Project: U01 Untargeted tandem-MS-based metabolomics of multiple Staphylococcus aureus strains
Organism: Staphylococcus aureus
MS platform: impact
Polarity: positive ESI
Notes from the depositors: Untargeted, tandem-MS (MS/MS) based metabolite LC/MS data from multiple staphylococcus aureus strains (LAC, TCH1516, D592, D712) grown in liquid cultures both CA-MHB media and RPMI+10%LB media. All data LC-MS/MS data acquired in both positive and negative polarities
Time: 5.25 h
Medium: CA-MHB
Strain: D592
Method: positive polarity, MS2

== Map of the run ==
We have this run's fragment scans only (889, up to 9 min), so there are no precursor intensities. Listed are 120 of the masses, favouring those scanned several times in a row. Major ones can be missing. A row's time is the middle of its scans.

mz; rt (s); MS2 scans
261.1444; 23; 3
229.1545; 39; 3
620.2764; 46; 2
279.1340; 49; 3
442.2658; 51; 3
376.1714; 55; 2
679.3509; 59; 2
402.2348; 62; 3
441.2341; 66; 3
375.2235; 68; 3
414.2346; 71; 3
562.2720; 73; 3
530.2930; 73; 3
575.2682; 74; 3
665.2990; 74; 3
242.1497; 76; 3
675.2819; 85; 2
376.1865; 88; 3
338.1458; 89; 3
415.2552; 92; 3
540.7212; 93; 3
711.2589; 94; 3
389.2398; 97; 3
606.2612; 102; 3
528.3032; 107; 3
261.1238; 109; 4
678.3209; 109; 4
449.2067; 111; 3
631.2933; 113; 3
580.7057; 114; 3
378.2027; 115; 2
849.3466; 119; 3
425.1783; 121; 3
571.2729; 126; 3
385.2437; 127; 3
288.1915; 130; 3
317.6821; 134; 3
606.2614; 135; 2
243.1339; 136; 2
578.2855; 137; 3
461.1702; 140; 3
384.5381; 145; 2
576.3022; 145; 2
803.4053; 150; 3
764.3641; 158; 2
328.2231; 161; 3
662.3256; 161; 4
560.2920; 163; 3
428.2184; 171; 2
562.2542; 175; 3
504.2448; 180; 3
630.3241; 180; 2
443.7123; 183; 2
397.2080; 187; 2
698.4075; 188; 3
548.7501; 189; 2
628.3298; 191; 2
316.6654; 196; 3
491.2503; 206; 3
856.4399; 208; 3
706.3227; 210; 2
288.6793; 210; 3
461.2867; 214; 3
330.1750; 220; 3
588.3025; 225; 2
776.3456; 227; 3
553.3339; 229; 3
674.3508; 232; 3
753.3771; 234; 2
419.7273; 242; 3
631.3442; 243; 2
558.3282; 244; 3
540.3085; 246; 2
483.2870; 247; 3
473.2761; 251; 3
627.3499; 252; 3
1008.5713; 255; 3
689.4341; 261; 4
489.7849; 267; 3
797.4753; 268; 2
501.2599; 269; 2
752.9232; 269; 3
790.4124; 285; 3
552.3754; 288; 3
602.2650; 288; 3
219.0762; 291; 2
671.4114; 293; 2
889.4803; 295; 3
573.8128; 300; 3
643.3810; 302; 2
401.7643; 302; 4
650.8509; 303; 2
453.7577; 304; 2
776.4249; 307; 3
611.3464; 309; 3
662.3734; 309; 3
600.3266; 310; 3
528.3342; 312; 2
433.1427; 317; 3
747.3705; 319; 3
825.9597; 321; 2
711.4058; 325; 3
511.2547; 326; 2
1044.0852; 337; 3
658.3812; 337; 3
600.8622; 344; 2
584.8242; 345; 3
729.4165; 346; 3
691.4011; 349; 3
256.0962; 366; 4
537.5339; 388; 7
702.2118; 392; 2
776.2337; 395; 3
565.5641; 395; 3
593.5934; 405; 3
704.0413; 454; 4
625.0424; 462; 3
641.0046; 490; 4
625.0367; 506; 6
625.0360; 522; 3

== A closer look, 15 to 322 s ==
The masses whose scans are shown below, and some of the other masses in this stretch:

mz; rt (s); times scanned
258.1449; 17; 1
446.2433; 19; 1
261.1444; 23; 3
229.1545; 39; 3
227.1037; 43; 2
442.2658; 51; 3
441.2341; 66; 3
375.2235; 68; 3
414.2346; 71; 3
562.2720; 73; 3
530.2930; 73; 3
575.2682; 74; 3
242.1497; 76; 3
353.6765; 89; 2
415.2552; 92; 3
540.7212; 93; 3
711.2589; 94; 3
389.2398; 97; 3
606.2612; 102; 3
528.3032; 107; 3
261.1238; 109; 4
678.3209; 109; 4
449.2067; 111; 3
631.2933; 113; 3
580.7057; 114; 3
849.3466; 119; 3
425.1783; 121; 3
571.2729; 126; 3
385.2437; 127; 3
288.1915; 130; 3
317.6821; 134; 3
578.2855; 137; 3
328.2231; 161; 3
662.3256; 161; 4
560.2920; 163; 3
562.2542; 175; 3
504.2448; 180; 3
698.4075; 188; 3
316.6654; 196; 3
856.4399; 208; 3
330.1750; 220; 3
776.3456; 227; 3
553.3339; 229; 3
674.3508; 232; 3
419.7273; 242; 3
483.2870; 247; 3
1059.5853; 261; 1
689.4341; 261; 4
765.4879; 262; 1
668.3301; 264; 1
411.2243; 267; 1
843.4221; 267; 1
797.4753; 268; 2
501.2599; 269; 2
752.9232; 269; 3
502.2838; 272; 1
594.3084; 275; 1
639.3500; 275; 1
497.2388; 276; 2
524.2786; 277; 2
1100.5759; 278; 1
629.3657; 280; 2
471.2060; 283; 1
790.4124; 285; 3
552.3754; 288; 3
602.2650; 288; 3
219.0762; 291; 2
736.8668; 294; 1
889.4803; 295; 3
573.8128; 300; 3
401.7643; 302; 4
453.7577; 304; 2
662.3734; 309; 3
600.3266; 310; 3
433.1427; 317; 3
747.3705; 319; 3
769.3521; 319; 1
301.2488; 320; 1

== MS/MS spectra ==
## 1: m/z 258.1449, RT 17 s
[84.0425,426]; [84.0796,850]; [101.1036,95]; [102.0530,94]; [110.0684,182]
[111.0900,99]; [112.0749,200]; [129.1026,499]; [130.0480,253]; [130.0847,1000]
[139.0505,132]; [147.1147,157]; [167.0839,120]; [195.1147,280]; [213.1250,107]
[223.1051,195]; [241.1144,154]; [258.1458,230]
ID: The ion is C11H20N3O4+. Estimated probability 0.97. Class: Carboxylic acids and derivatives.
Assigned peaks: m/z 84.0796 C5H10N+; m/z 102.0530 C4H8NO2+; m/z 111.0900 C6H11N2+; m/z 112.0749 C6H10NO+; m/z 129.1026 C6H13N2O+; m/z 130.0480 C5H8NO3+; m/z 130.0847 C6H12NO2+; m/z 139.0505 C6H7N2O2+; m/z 223.1051 C11H15N2O3+ (loss of H2O + NH3); m/z 258.1458 C11H20N3O4+ precursor

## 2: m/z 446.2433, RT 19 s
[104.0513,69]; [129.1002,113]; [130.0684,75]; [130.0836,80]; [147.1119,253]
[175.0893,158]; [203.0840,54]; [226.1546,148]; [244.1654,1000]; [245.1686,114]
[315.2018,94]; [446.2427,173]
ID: Ion C19H36N5O5S+, likely [M+H]+ of C19H35N5O5S; structure open. Estimated probability 0.99. Class: Polypeptides.
Assigned peaks: m/z 104.0513 C4H10NS+; m/z 130.0684 C6H12NS+; m/z 147.1119 C6H15N2O2+; m/z 175.0893 C7H15N2OS+; m/z 226.1546 C11H20N3O2+; m/z 244.1654 C11H22N3O3+; m/z 315.2018 C14H27N4O4+; m/z 446.2427 C19H36N5O5S+ precursor
Chance of each structure for C19H35N5O5S [M+H]+: CSCCC(N)C(=O)NC(C)C(=O)N1CCCC1C(=O)NC(CCCCN)C(=O)O (in silico): 0.21; something else: 0.79

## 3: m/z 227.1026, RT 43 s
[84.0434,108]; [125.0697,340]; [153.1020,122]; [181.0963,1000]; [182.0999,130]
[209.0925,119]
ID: The ion is C10H15N2O4+. Estimated probability 1.00. Class: Carboxylic acids and derivatives.
Assigned peaks: m/z 84.0434 C4H6NO+; m/z 125.0697 C6H9N2O+; m/z 153.1020 C8H13N2O+ (loss of C2H2O3); m/z 181.0963 C9H13N2O2+ (loss of CH2O2); m/z 209.0925 C10H13N2O3+ (loss of H2O)

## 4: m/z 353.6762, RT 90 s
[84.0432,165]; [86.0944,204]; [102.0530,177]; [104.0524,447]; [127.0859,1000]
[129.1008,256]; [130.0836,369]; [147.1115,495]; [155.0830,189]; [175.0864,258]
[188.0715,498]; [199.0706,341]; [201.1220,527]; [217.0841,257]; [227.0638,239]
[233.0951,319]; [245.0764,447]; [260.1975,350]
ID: By mass alone: 147.1115 C6H15N2O2+.

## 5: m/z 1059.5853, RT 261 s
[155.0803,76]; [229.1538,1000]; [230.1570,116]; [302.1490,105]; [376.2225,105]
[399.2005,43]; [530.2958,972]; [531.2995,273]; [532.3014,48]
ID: The ion is C54H79N10O12+.

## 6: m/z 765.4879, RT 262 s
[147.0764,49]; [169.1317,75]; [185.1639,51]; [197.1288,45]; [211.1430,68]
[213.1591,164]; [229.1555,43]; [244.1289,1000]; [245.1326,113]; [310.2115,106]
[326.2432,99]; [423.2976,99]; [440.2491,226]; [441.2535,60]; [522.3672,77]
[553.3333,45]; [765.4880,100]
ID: Ion C37H65N8O9+, likely [M+H]+ of C37H64N8O9; structure open. Estimated probability 0.76.
Assigned peaks: m/z 147.0764 C5H11N2O3+; m/z 169.1317 C9H17N2O+; m/z 185.1639 C10H21N2O+; m/z 197.1288 C10H17N2O2+; m/z 211.1430 C11H19N2O2+; m/z 213.1591 C11H21N2O2+; m/z 310.2115 C16H28N3O3+; m/z 326.2432 C17H32N3O3+; m/z 522.3672 C32H48N3O3+; m/z 765.4880 C37H65N8O9+ precursor

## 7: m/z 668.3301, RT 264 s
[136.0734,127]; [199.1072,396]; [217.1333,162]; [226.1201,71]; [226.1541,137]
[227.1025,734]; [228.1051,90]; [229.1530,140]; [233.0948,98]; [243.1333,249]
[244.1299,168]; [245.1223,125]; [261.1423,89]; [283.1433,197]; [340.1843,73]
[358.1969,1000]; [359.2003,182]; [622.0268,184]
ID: Ion C34H46N5O9+, likely [M+H]+ of C34H45N5O9; structure open. Estimated probability 0.78.
Assigned peaks: m/z 199.1072 C9H15N2O3+; m/z 217.1333 C13H17N2O+; m/z 226.1541 C11H20N3O2+; m/z 227.1025 C10H15N2O4+; m/z 229.1530 C11H21N2O3+; m/z 233.0948 C17H13O+; m/z 243.1333 C11H19N2O4+; m/z 245.1223 C9H17N4O4+; m/z 261.1423 C11H21N2O5+; m/z 283.1433 C17H19N2O2+; m/z 340.1843 C16H26N3O5+

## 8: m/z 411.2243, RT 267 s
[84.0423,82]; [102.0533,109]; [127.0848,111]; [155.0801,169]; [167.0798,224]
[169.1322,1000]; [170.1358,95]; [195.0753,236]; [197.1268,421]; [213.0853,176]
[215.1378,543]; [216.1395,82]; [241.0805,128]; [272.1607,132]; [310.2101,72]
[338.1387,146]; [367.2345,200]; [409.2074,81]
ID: Losses from the precursor: CO2 to 367.2345. By mass alone: 102.0533 C4H8NO2+.

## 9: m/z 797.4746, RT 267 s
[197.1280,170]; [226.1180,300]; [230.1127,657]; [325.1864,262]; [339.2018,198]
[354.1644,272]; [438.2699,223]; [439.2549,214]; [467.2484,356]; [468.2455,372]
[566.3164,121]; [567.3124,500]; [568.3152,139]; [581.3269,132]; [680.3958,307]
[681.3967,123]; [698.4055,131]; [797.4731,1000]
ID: Tentative composition C37H65N8O11+. Estimated probability 0.62.
Assigned peaks: m/z 197.1280 C10H17N2O2+; m/z 226.1180 C10H16N3O3+; m/z 698.4055 C32H56N7O10+ (loss of C5H9NO); m/z 797.4731 C37H65N8O11+ precursor

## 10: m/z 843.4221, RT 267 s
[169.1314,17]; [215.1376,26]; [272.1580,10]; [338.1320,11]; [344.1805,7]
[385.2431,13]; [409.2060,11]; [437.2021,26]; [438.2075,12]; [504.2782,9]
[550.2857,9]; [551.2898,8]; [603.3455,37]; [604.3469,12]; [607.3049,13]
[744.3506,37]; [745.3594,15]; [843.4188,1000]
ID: Ion C38H60N8NaO12+, likely [M+Na]+ of C38H60N8O12; structure open. This ion alone may not settle the call. Estimated probability 0.87.
Assigned peaks: m/z 215.1376 C10H19N2O3+; m/z 843.4188 C38H60N8NaO12+ precursor

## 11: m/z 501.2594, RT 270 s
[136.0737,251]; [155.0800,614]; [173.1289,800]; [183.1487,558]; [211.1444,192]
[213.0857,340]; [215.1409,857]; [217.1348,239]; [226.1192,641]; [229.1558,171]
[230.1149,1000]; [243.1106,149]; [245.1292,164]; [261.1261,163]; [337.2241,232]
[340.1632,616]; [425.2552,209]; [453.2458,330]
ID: Ranked ion formulas (unconfirmed): C27H37N2O7+, score 0.11.

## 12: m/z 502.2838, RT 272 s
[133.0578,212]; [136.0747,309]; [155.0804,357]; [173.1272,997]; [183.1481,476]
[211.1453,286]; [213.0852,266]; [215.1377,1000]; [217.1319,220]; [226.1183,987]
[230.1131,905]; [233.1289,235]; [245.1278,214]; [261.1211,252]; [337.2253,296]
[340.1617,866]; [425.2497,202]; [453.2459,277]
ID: No annotation.

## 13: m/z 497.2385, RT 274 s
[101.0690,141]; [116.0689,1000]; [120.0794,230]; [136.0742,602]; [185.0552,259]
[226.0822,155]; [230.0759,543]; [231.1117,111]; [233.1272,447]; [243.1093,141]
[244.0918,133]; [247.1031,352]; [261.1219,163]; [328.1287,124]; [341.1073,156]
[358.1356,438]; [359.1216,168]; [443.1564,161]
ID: By mass alone: 116.0689 C5H10NO2+.

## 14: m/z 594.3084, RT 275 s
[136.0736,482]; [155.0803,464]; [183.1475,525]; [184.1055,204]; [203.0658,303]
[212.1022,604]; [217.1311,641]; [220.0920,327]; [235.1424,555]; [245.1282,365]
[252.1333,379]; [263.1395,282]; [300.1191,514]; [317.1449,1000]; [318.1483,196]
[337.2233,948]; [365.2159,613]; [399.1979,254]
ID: Not annotated.

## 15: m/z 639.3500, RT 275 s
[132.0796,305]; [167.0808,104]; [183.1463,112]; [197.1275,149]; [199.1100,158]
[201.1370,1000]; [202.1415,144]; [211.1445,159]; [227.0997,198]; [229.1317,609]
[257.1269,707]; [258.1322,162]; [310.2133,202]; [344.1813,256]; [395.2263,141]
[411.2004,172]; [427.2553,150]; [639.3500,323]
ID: Ion C33H47N6O7+, likely [M+H]+ of C33H46N6O7; structure open. Estimated probability 0.78.
Assigned peaks: m/z 132.0796 C9H10N+; m/z 167.0808 C8H11N2O2+; m/z 197.1275 C10H17N2O2+; m/z 199.1100 C14H15O+; m/z 201.1370 C13H17N2+; m/z 211.1445 C11H19N2O2+; m/z 229.1317 C14H17N2O+; m/z 257.1269 C15H17N2O2+; m/z 411.2004 C22H27N4O4+; m/z 639.3500 C33H47N6O7+ precursor

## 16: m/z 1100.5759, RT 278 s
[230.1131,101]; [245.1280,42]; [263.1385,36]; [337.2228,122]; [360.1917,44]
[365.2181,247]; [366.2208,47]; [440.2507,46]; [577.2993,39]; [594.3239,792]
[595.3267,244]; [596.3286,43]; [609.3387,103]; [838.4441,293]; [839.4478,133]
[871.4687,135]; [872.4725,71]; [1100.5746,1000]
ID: The ion is C55H78N11O13+. Estimated probability 0.98. Class: Carboxylic acids and derivatives.
Assigned peaks: m/z 245.1280 C14H17N2O2+; m/z 263.1385 C14H19N2O3+; m/z 1100.5746 C55H78N11O13+ precursor

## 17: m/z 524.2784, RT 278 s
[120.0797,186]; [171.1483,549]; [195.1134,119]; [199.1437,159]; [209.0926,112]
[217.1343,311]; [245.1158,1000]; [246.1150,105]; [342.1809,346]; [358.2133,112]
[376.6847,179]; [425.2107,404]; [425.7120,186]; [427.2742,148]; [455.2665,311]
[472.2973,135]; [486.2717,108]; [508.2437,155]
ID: Unknown.

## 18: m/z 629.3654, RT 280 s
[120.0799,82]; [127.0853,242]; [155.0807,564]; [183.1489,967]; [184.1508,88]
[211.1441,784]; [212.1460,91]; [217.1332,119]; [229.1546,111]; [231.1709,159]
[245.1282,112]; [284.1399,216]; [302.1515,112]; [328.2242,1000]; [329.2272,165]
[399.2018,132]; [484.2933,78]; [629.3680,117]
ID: [M+H]+ of C32H48N6O7; a weak lead is CCC(C)C(NC(=O)C1CCCN1C(=O)C(Cc1ccccc1)NC(=O)C1CCCN1C(=O)CN)C(=O)NC(C(=O)O)C(C)C or something close to it. Estimated probability 0.52. Class: Polypeptides.
Assigned peaks: m/z 120.0799 C8H10N+; m/z 127.0853 C6H11N2O+; m/z 155.0807 C7H11N2O2+; m/z 183.1489 C10H19N2O+; m/z 211.1441 C11H19N2O2+; m/z 217.1332 C13H17N2O+; m/z 229.1546 C11H21N2O3+; m/z 231.1709 C11H23N2O3+; m/z 245.1282 C14H17N2O2+; m/z 302.1515 C21H20NO+; m/z 399.2018 C21H27N4O4+; m/z 629.3680 C32H49N6O7+ precursor
Chance of each structure for C32H48N6O7 [M+H]+: CCC(C)C(NC(=O)C1CCCN1C(=O)C(Cc1ccccc1)NC(=O)C1CCCN1C(=O)CN)C(=O)NC(C(=O)O)C(C)C: 0.42; CC(C)CC(NC(=O)C1CCCN1C(=O)C(Cc1ccccc1)NC(=O)C1CCCN1C(=O)CN)C(=O)NC(C(=O)O)C(C)C (in silico): 0.07; something else: 0.51

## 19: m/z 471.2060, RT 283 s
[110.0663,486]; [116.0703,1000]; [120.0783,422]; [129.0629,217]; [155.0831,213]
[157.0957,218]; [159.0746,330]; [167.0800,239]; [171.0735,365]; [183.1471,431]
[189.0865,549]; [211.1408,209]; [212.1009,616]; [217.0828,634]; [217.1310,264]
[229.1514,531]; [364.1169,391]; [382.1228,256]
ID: By mass alone: 116.0703 C5H10NO2+.

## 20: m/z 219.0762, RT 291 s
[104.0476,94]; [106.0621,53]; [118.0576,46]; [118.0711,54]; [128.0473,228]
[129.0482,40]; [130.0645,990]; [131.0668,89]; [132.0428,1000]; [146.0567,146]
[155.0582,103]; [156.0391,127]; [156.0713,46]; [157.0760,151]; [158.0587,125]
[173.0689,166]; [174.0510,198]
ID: The ion is C11H11N2O3+. Estimated probability 1.00.
Assigned peaks: m/z 104.0476 C7H6N+; m/z 130.0645 C9H8N+ (loss of C2H3NO3); m/z 132.0428 C8H6NO+ (loss of C3H5NO2); m/z 155.0582 C10H7N2+ (loss of CH2O2 + H2O); m/z 157.0760 C10H9N2+ (loss of CH2O3); m/z 158.0587 C10H8NO+ (loss of CH3NO2); m/z 173.0689 C10H9N2O+ (loss of CH2O2)

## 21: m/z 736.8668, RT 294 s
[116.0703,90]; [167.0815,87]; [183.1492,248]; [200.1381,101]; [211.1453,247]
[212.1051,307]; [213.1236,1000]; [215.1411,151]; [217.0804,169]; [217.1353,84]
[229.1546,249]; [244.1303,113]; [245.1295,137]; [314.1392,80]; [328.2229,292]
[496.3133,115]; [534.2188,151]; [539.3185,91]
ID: By mass alone: 116.0703 C5H10NO2+.

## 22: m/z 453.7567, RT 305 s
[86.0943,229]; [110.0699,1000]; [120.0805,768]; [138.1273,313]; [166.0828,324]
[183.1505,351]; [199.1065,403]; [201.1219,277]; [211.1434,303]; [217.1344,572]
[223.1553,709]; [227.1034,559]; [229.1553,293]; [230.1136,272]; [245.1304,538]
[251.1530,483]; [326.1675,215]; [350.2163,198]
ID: By mass alone: 138.1273 C9H16N+, 120.0805 C8H10N+. Possible markers: 120.0805 (phenylalanine immonium).

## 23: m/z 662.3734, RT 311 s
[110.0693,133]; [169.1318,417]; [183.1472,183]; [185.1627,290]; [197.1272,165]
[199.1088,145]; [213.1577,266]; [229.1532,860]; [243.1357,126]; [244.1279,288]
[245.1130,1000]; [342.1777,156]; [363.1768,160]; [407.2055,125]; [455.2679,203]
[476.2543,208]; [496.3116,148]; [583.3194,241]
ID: No confident match or formula.

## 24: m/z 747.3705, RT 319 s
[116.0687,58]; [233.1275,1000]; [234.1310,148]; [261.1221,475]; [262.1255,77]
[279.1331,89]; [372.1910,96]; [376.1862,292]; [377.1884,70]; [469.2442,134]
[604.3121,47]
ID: Ion C39H51N6O9+, likely [M+H]+ of C39H50N6O9; structure open. Estimated probability 0.96. Class: Polypeptides.
Assigned peaks: m/z 233.1275 C13H17N2O2+; m/z 261.1221 C14H17N2O3+

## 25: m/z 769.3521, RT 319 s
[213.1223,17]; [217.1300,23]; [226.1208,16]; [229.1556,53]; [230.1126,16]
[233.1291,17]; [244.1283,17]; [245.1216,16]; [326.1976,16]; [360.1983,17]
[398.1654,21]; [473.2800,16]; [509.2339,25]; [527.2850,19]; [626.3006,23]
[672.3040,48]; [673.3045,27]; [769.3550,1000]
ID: Appears at about the same time as scan 24, and the two masses fit one molecule, C39H50N6O9, as [M+H]+ there and [M+Na]+ here. So this ion is probably C39H50N6NaO9+.
Assigned peaks: m/z 326.1976 C18H24N5O+; m/z 672.3040 C36H42N5O8+ (loss of C3H8NNaO); m/z 769.3550 C39H50N6NaO9+ precursor

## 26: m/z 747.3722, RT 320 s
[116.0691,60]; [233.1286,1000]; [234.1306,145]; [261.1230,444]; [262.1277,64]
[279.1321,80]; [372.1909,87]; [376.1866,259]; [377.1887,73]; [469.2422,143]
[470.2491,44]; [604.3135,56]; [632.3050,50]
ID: Ion C39H51N6O9+, likely [M+H]+ of C39H50N6O9; structure open. Estimated probability 0.96. Class: Polypeptides.
Assigned peaks: m/z 116.0691 C5H10NO2+; m/z 233.1286 C13H17N2O2+; m/z 261.1230 C14H17N2O3+; m/z 632.3050 C34H42N5O7+

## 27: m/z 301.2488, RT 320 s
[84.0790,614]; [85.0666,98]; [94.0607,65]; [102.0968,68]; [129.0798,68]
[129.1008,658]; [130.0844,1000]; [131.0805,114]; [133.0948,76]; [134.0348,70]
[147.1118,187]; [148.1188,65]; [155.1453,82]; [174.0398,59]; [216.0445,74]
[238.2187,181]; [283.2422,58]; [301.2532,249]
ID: Tentatively Lys-C10:0, CCCCCCCCCC(=O)NC(CCCCN)C(=O)O (C16H32N2O3, [M+H]+). Estimated probability 0.55. Class: Carboxylic acids and derivatives.
Assigned peaks: m/z 84.0790 C5H10N+; m/z 129.1008 C6H13N2O+; m/z 130.0844 C6H12NO2+; m/z 131.0805 C5H11N2O2+; m/z 147.1118 C6H15N2O2+
Chance of each structure for C16H32N2O3 [M+H]+: Lys-C10:0, CCCCCCCCCC(=O)NC(CCCCN)C(=O)O: 0.55; something else: 0.45

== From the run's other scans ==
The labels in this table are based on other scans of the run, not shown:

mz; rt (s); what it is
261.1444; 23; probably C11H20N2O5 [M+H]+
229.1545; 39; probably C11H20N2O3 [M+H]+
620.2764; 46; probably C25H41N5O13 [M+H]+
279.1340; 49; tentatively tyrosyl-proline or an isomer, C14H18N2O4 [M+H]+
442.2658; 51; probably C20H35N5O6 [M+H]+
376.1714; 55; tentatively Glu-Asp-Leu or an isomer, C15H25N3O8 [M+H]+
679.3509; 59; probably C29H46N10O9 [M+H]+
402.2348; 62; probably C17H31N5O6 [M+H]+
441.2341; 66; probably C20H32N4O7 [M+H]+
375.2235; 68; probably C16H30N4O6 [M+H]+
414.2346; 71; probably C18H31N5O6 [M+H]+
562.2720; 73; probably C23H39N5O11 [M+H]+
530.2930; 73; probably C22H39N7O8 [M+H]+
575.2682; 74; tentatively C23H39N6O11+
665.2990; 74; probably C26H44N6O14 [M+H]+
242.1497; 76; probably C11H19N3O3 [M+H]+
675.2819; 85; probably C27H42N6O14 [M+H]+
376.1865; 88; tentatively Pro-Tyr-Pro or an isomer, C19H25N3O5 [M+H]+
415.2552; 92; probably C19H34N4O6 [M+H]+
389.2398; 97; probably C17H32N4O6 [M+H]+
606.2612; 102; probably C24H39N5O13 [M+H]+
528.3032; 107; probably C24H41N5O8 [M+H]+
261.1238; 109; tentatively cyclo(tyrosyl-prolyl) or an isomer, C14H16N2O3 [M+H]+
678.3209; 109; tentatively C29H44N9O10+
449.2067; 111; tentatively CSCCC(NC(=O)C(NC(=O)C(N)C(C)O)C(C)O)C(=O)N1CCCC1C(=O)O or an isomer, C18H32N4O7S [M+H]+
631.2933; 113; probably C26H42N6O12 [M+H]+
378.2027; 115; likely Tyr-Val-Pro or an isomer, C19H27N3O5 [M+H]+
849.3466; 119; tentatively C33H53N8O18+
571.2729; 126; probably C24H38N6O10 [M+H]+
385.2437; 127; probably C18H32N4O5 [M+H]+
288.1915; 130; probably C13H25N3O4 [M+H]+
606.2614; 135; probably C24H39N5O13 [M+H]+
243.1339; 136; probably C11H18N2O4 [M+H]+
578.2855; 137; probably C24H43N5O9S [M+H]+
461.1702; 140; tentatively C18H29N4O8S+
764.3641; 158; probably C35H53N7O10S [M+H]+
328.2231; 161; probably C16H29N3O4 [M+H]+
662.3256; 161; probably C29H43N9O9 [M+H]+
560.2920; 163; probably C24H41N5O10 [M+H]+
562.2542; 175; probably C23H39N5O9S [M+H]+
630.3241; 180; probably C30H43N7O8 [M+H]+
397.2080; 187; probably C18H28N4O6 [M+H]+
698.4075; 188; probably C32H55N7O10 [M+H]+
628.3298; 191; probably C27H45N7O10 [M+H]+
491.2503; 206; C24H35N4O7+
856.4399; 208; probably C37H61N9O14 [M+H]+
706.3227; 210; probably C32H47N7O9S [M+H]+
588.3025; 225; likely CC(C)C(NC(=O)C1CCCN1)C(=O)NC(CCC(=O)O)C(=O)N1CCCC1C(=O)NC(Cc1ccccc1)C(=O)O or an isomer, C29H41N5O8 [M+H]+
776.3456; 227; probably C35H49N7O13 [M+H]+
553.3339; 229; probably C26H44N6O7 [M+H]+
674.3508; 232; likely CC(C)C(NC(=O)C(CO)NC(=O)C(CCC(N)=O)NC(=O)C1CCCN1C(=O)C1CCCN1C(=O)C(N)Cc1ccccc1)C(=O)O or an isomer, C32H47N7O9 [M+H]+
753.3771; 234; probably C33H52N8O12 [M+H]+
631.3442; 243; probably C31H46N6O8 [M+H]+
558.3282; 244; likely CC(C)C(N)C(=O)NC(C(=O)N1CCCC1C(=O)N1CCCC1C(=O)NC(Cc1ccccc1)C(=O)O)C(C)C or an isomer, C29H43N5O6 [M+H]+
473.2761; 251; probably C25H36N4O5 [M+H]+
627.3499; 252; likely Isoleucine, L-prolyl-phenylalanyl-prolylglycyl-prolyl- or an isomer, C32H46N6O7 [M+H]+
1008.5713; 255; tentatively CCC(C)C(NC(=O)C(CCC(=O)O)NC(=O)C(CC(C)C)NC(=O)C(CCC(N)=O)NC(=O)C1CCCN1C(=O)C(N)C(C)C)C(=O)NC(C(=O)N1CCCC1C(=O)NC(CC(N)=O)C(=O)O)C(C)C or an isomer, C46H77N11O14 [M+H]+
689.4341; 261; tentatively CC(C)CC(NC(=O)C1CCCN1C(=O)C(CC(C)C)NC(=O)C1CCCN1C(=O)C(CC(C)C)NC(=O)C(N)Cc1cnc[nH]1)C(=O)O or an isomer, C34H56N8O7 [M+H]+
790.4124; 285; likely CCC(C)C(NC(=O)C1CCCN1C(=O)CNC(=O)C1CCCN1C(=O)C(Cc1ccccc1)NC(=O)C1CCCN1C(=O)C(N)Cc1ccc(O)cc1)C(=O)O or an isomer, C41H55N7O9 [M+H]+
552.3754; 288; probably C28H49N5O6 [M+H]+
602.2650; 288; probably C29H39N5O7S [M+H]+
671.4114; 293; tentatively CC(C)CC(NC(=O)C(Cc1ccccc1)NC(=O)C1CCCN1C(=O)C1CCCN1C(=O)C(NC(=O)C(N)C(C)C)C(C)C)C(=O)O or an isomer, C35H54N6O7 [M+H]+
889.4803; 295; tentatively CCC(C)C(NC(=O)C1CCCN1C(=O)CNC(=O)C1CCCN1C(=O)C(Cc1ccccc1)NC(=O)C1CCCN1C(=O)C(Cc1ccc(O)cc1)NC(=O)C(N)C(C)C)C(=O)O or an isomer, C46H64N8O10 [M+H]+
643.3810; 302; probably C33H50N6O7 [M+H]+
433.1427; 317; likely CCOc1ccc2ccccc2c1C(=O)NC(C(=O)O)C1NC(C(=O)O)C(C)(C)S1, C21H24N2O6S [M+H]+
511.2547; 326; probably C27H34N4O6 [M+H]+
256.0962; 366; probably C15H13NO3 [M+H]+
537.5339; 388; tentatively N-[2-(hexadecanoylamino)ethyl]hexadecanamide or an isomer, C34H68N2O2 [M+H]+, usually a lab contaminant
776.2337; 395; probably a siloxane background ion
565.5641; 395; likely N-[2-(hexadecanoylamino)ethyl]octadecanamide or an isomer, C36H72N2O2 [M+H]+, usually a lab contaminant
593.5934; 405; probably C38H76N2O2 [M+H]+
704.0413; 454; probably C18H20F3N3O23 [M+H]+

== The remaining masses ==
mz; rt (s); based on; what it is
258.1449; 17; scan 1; C11H20N3O4+
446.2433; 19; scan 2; probably C19H35N5O5S [M+H]+
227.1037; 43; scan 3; C10H15N2O4+
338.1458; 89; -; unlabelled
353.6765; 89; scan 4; unlabelled
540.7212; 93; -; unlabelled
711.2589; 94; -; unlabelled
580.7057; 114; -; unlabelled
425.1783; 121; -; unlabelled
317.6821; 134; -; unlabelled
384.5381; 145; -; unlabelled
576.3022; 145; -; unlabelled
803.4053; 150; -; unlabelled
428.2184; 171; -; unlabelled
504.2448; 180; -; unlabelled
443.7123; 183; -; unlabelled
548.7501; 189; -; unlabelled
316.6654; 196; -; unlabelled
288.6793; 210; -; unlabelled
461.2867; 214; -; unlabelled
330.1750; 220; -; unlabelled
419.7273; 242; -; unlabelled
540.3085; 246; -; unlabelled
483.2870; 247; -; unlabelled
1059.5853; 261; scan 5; probably C54H79N10O12+
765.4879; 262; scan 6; probably C37H64N8O9 [M+H]+
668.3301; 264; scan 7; probably C34H45N5O9 [M+H]+
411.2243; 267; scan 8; unlabelled
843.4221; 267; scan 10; probably C38H60N8O12 [M+Na]+
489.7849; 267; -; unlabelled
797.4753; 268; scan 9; tentatively C37H65N8O11+
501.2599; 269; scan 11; unlabelled
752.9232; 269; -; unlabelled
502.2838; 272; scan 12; unlabelled
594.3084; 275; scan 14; unlabelled
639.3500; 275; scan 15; probably C33H46N6O7 [M+H]+
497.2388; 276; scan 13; unlabelled
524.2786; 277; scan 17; unlabelled
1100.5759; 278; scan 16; C55H78N11O13+
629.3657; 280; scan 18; tentatively CCC(C)C(NC(=O)C1CCCN1C(=O)C(Cc1ccccc1)NC(=O)C1CCCN1C(=O)CN)C(=O)NC(C(=O)O)C(C)C or an isomer, C32H48N6O7 [M+H]+
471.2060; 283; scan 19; unlabelled
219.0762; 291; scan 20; C11H11N2O3+
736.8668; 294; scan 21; unlabelled
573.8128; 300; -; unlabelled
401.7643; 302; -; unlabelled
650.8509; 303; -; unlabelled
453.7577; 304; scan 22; unlabelled
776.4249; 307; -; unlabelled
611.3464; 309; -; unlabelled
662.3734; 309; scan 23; unlabelled
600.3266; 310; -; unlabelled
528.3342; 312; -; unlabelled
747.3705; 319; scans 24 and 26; probably C39H50N6O9 [M+H]+
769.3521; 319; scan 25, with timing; probably [M+Na]+ of the molecule that gives 747.3705 (C39H50N6O9)
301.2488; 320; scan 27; tentatively Lys-C10:0, C16H32N2O3 [M+H]+
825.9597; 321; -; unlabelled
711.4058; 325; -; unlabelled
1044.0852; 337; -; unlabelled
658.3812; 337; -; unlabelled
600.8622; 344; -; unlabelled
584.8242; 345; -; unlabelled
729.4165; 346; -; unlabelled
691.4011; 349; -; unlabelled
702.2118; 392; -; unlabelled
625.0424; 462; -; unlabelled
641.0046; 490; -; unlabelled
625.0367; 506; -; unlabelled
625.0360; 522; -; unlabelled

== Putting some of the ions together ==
- At 319 s, 2 masses probably come from one molecule, C39H50N6O9: 747.3705 [M+H]+ and 769.3521 [M+Na]+.